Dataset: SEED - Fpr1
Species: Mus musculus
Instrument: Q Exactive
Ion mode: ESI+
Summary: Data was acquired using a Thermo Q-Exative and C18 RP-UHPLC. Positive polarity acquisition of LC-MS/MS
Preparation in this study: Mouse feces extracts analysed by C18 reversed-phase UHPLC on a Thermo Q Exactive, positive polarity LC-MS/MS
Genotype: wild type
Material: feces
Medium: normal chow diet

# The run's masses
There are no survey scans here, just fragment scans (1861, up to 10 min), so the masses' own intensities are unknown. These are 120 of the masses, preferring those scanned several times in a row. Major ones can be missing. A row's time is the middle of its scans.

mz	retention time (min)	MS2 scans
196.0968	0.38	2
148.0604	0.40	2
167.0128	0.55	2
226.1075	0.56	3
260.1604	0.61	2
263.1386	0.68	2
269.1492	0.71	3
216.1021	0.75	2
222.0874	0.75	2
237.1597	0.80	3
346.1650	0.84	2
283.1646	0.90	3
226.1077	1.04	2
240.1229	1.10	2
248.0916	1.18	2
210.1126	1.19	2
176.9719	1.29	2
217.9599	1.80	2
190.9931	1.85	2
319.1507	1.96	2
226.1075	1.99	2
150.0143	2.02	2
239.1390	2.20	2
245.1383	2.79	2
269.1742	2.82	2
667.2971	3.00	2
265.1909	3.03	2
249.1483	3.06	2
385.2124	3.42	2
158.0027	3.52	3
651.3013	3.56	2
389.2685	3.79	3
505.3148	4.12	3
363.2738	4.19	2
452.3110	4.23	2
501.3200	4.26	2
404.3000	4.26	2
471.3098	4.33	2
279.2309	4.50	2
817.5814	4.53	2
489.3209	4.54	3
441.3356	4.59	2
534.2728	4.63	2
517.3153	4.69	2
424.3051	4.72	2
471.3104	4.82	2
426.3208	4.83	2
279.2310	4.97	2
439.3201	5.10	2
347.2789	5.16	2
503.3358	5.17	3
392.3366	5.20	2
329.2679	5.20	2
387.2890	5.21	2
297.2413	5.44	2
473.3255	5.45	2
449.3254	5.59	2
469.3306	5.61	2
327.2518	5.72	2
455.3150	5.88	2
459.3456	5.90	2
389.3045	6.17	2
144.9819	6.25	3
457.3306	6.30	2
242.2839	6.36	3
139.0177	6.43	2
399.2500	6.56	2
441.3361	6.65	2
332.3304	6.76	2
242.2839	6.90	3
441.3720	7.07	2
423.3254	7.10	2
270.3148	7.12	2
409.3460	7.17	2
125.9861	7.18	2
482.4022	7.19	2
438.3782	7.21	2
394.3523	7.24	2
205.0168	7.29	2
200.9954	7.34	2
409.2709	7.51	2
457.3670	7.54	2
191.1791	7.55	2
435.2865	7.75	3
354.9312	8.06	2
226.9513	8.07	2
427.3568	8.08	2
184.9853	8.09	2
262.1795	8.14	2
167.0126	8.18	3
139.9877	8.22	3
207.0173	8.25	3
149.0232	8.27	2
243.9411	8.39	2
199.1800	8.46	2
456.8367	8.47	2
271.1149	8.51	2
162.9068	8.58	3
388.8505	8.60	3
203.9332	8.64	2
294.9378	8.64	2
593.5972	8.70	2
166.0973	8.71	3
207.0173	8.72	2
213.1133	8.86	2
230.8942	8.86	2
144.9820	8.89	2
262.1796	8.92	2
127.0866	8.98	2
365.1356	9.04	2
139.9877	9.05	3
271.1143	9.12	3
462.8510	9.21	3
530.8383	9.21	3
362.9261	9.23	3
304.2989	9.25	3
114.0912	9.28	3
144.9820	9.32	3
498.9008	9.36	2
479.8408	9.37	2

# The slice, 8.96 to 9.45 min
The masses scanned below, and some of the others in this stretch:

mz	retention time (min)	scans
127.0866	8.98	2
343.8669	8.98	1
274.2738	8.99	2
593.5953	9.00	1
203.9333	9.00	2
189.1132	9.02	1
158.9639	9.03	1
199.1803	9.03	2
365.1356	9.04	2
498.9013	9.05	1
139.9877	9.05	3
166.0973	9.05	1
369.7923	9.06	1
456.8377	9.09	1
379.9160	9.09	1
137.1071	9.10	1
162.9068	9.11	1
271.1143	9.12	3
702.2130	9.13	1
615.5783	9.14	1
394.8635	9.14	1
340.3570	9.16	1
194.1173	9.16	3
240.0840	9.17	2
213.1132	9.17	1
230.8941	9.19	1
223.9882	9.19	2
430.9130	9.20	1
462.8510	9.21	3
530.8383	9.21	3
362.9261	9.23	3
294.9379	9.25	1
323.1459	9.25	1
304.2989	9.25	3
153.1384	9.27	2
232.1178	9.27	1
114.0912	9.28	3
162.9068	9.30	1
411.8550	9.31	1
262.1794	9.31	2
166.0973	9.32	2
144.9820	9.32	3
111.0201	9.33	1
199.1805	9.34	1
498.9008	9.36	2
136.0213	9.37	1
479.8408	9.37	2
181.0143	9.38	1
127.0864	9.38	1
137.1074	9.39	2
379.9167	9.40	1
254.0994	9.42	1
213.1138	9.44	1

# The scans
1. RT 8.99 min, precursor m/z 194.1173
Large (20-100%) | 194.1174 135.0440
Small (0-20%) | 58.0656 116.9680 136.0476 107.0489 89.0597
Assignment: [M]+ of C11H16NO2; best candidate, uncertain: (4-carboxyphenyl)methyl-trimethylazanium, C[N+](C)(C)Cc1ccc(C(=O)O)cc1. Confidence 0.57.
Peak assignments: m/z 58.0656 C3H8N+ | m/z 107.0489 C7H7O+ | m/z 135.0440 C8H7O2+ | m/z 194.1174 precursor
Possible structures for C11H16NO2 [M]+ (probability): (4-carboxyphenyl)methyl-trimethylazanium, C[N+](C)(C)Cc1ccc(C(=O)O)cc1 0.57 | (3-carboxyphenyl)methyl-trimethylazanium, C[N+](C)(C)Cc1cccc(C(=O)O)c1 0.06 | none of these 0.37

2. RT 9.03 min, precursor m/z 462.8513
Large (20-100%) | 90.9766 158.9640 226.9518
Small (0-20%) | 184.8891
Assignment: Probably not a sample metabolite as such: salt cluster ion, C4H8O10Cl2Na6K+. Confidence 0.87.

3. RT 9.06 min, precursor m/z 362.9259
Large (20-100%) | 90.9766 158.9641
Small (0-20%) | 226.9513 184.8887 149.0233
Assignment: Reads as salt cluster ion. Confidence 0.94.

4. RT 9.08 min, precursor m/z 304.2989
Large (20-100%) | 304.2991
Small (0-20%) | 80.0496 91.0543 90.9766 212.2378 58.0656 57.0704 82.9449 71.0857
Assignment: [M]+ of C21H38N; a weak lead is Benzododecinium, CCCCCCCCCCCC[N+](C)(C)Cc1ccccc1 or something close to it. Confidence 0.52.
Peak assignments: m/z 57.0704 C4H9+ | m/z 58.0656 C3H8N+ | m/z 71.0857 C5H11+ | m/z 80.0496 C5H6N+ | m/z 91.0543 C7H7+ | m/z 212.2378 C14H30N+ | m/z 304.2991 precursor

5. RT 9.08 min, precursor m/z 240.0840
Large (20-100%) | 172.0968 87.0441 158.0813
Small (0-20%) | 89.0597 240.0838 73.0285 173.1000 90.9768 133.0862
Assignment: Best ion formula, uncertain: C9H15NNaO5+. This ion alone may not settle the call. Confidence 0.85.
Peak assignments: m/z 73.0285 C3H5O2+ | m/z 87.0441 C4H7O2+ | m/z 89.0597 C4H9O2+ | m/z 158.0813 C7H12NO3+ | m/z 172.0968 C8H14NO3+ | m/z 240.0838 precursor

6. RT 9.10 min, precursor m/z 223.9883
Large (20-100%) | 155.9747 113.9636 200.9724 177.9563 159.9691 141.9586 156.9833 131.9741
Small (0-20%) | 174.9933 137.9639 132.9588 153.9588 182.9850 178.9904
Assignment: Reads as inorganic or metal-containing ion. Confidence 0.80.

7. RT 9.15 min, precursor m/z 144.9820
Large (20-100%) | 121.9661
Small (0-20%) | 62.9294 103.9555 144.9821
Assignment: Reads as inorganic or metal-containing ion. Confidence 0.80.

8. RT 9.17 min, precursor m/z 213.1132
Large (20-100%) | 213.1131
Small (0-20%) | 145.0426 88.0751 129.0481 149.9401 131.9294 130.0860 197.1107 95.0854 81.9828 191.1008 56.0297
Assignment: Best ion formula, uncertain: C12H13N4+. A better scan would help confirm this.

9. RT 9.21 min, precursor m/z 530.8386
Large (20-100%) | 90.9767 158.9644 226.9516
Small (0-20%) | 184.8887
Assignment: Probably not a sample metabolite as such: salt cluster ion, C5H9O12Cl2Na7K+. Confidence 0.85.

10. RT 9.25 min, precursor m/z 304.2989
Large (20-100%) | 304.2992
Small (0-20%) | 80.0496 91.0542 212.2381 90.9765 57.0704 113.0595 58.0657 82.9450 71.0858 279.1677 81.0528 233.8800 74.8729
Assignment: [M]+ of C21H38N; a weak lead is Benzododecinium, CCCCCCCCCCCC[N+](C)(C)Cc1ccccc1 or something close to it. Confidence 0.53.
Peak assignments: m/z 57.0704 C4H9+ | m/z 58.0657 C3H8N+ | m/z 71.0858 C5H11+ | m/z 80.0496 C5H6N+ | m/z 91.0542 C7H7+ | m/z 212.2381 C14H30N+ | m/z 304.2992 precursor

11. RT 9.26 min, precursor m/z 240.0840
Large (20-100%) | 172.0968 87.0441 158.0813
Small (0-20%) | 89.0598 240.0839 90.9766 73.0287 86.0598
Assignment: Best ion formula, uncertain: C9H15NNaO5+. This ion alone may not settle the call. Confidence 0.86.
Peak assignments: m/z 73.0287 C3H5O2+ | m/z 87.0441 C4H7O2+ | m/z 89.0598 C4H9O2+ | m/z 158.0813 C7H12NO3+ | m/z 172.0968 C8H14NO3+ | m/z 240.0839 precursor

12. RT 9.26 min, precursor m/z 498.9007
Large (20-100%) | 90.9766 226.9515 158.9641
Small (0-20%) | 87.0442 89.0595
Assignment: Reads as salt cluster ion. Confidence 0.96.

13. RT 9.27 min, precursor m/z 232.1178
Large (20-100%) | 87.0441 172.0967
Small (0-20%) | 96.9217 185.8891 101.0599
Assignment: [M+H]+ of C10H17NO5; best candidate, uncertain: 2-[acetyl(2-acetyloxyethyl)amino]ethyl acetate, CC(=O)OCCN(CCOC(C)=O)C(C)=O. Confidence 0.50. Class: Carboxylic acids and derivatives.
Peak assignments: m/z 87.0441 C4H7O2+ | m/z 101.0599 C5H9O2+ | m/z 172.0967 C8H14NO3+
Possible structures for C10H17NO5 [M+H]+ (probability): 2-[acetyl(2-acetyloxyethyl)amino]ethyl acetate, CC(=O)OCCN(CCOC(C)=O)C(C)=O 0.50 | none of these 0.50

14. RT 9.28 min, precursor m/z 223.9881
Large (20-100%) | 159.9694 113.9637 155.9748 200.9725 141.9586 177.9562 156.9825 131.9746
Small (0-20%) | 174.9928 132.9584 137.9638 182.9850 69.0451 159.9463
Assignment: Reads as inorganic or metal-containing ion. Confidence 0.80.

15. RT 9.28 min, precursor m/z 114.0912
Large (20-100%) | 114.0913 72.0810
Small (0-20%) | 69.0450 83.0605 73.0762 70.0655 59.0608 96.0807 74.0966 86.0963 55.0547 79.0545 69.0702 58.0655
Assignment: Likely formula C6H11NO ([M+H]+, ion C6H12NO+). Confidence 0.74.
Peak assignments: m/z 55.0547 C4H7+ | m/z 58.0655 C3H8N+ | m/z 69.0702 C5H9+ | m/z 70.0655 C4H8N+ | m/z 72.0810 C4H10N+ | m/z 79.0545 C6H7+ | m/z 86.0963 C5H12N+ | m/z 96.0807 C6H10N+ | m/z 114.0913 precursor

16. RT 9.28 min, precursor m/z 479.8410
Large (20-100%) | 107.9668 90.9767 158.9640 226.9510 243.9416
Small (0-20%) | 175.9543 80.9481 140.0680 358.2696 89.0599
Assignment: Reads as inorganic or metal-containing ion. Confidence 0.80.

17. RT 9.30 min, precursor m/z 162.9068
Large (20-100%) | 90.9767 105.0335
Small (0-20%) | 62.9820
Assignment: Reads as inorganic or metal-containing ion. A better scan would help confirm this. Confidence 0.75.

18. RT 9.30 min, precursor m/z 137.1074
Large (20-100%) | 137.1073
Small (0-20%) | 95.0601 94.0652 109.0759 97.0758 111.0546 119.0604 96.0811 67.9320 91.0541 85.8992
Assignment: Likely formula C8H12N2 ([M+H]+, ion C8H13N2+). Confidence 0.86.
Peak assignments: m/z 91.0541 C7H7+ | m/z 94.0652 C6H8N+ | m/z 95.0601 C5H7N2+ | m/z 96.0811 C6H10N+ | m/z 97.0758 C5H9N2+ | m/z 109.0759 C6H9N2+ | m/z 137.1073 precursor

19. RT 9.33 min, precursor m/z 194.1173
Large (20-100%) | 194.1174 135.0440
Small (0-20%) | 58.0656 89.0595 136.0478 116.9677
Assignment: [M]+ of C11H16NO2; best candidate, uncertain: (4-carboxyphenyl)methyl-trimethylazanium, C[N+](C)(C)Cc1ccc(C(=O)O)cc1. Confidence 0.56.
Peak assignments: m/z 58.0656 C3H8N+ | m/z 135.0440 C8H7O2+ | m/z 194.1174 precursor
Possible structures for C11H16NO2 [M]+ (probability): (4-carboxyphenyl)methyl-trimethylazanium, C[N+](C)(C)Cc1ccc(C(=O)O)cc1 0.56 | (3-carboxyphenyl)methyl-trimethylazanium, C[N+](C)(C)Cc1cccc(C(=O)O)c1 0.06 | none of these 0.38

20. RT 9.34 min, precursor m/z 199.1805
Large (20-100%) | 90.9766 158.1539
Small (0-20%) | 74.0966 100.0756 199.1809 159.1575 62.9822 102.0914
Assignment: Best ion formula, uncertain: C11H23N2O+. Some main peaks are unassigned, so the spectrum may be mixed.

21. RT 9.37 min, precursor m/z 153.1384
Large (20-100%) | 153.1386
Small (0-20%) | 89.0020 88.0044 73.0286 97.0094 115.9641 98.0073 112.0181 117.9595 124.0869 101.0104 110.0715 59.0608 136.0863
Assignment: Best ion formula, uncertain: C9H17N2+. A better scan would help confirm this.

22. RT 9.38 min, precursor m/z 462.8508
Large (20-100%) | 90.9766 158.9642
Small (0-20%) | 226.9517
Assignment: Probably not a sample metabolite as such: salt cluster ion, C4H8O10Cl2Na6K+. Confidence 0.87.

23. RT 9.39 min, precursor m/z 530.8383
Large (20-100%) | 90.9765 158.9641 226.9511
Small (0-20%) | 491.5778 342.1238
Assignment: Probably not a sample metabolite as such: salt cluster ion, C5H9O12Cl2Na7K+. Confidence 0.85.

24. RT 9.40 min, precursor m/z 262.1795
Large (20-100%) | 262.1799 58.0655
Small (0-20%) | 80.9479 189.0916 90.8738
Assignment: The ion is C16H24NO2+. Confidence 0.95.
Peak assignments: m/z 58.0655 C3H8N+ | m/z 189.0916 C12H13O2+ | m/z 262.1799 precursor

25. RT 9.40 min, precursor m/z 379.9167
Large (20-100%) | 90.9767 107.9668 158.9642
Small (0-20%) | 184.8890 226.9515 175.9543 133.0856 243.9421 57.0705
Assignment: Reads as inorganic or metal-containing ion. Confidence 0.80.

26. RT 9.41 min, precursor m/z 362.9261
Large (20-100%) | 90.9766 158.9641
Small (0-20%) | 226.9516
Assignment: Reads as salt cluster ion. Confidence 0.94.

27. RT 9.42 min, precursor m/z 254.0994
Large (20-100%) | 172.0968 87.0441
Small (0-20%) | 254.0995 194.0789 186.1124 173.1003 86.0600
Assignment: [M+Na]+ of C10H17NO5; best candidate, uncertain: 2-[acetyl(2-acetyloxyethyl)amino]ethyl acetate, CC(=O)OCCN(CCOC(C)=O)C(C)=O. Confidence 0.65. Class: Carboxylic acids and derivatives.
Peak assignments: m/z 87.0441 C4H7O2+ | m/z 172.0968 C8H14NO3+ | m/z 186.1124 C9H16NO3+ | m/z 194.0789 C8H13NNaO3+ | m/z 254.0995 precursor
Possible structures for C10H17NO5 [M+Na]+ (probability): 2-[acetyl(2-acetyloxyethyl)amino]ethyl acetate, CC(=O)OCCN(CCOC(C)=O)C(C)=O 0.65 | none of these 0.35

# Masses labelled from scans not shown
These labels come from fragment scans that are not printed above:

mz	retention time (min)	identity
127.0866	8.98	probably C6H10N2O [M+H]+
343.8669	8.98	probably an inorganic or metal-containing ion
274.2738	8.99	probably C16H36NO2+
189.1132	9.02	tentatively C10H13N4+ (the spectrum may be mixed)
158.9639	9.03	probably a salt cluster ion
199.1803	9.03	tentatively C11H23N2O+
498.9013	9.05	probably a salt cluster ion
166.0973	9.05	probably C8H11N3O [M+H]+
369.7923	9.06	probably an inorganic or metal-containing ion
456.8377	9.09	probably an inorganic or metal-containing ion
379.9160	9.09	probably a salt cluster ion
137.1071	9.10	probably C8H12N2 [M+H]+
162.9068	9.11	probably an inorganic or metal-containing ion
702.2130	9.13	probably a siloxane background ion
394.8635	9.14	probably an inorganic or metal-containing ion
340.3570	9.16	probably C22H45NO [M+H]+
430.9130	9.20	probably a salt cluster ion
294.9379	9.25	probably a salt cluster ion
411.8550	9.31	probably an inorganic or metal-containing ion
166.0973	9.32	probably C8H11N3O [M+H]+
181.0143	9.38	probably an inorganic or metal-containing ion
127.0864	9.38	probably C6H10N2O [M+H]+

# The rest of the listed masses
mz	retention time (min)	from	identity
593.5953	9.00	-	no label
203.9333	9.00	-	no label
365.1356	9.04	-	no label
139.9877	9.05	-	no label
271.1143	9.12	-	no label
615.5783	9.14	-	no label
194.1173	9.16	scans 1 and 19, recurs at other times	tentatively (4-carboxyphenyl)methyl-trimethylazanium, C11H16NO2 [M]+, usually a lab contaminant (perhaps background, or a peak's tail)
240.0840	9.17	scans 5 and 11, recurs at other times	tentatively C9H15NNaO5+ (perhaps background, or a peak's tail)
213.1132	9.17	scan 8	tentatively C12H13N4+
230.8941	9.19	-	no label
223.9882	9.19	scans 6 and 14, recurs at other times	probably an inorganic or metal-containing ion (perhaps background, or a peak's tail)
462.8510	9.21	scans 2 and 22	probably a salt cluster ion
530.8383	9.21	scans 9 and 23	probably a salt cluster ion
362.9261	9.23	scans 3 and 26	probably a salt cluster ion
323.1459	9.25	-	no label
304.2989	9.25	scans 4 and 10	tentatively Benzododecinium or an isomer, C21H38N [M]+, usually a lab contaminant
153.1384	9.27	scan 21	tentatively C9H17N2+
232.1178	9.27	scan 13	tentatively 2-[acetyl(2-acetyloxyethyl)amino]ethyl acetate, C10H17NO5 [M+H]+, usually a lab contaminant
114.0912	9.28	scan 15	probably C6H11NO [M+H]+
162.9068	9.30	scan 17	probably an inorganic or metal-containing ion
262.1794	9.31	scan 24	C16H24NO2+
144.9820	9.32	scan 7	probably an inorganic or metal-containing ion
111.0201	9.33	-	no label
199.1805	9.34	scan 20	tentatively C11H23N2O+ (the spectrum may be mixed)
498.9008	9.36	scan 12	probably a salt cluster ion
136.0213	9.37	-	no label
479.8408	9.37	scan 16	probably an inorganic or metal-containing ion
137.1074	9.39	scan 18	probably C8H12N2 [M+H]+
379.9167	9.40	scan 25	probably an inorganic or metal-containing ion
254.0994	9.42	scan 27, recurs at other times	tentatively 2-[acetyl(2-acetyloxyethyl)amino]ethyl acetate, C10H17NO5 [M+Na]+, usually a lab contaminant (perhaps background, or a peak's tail)
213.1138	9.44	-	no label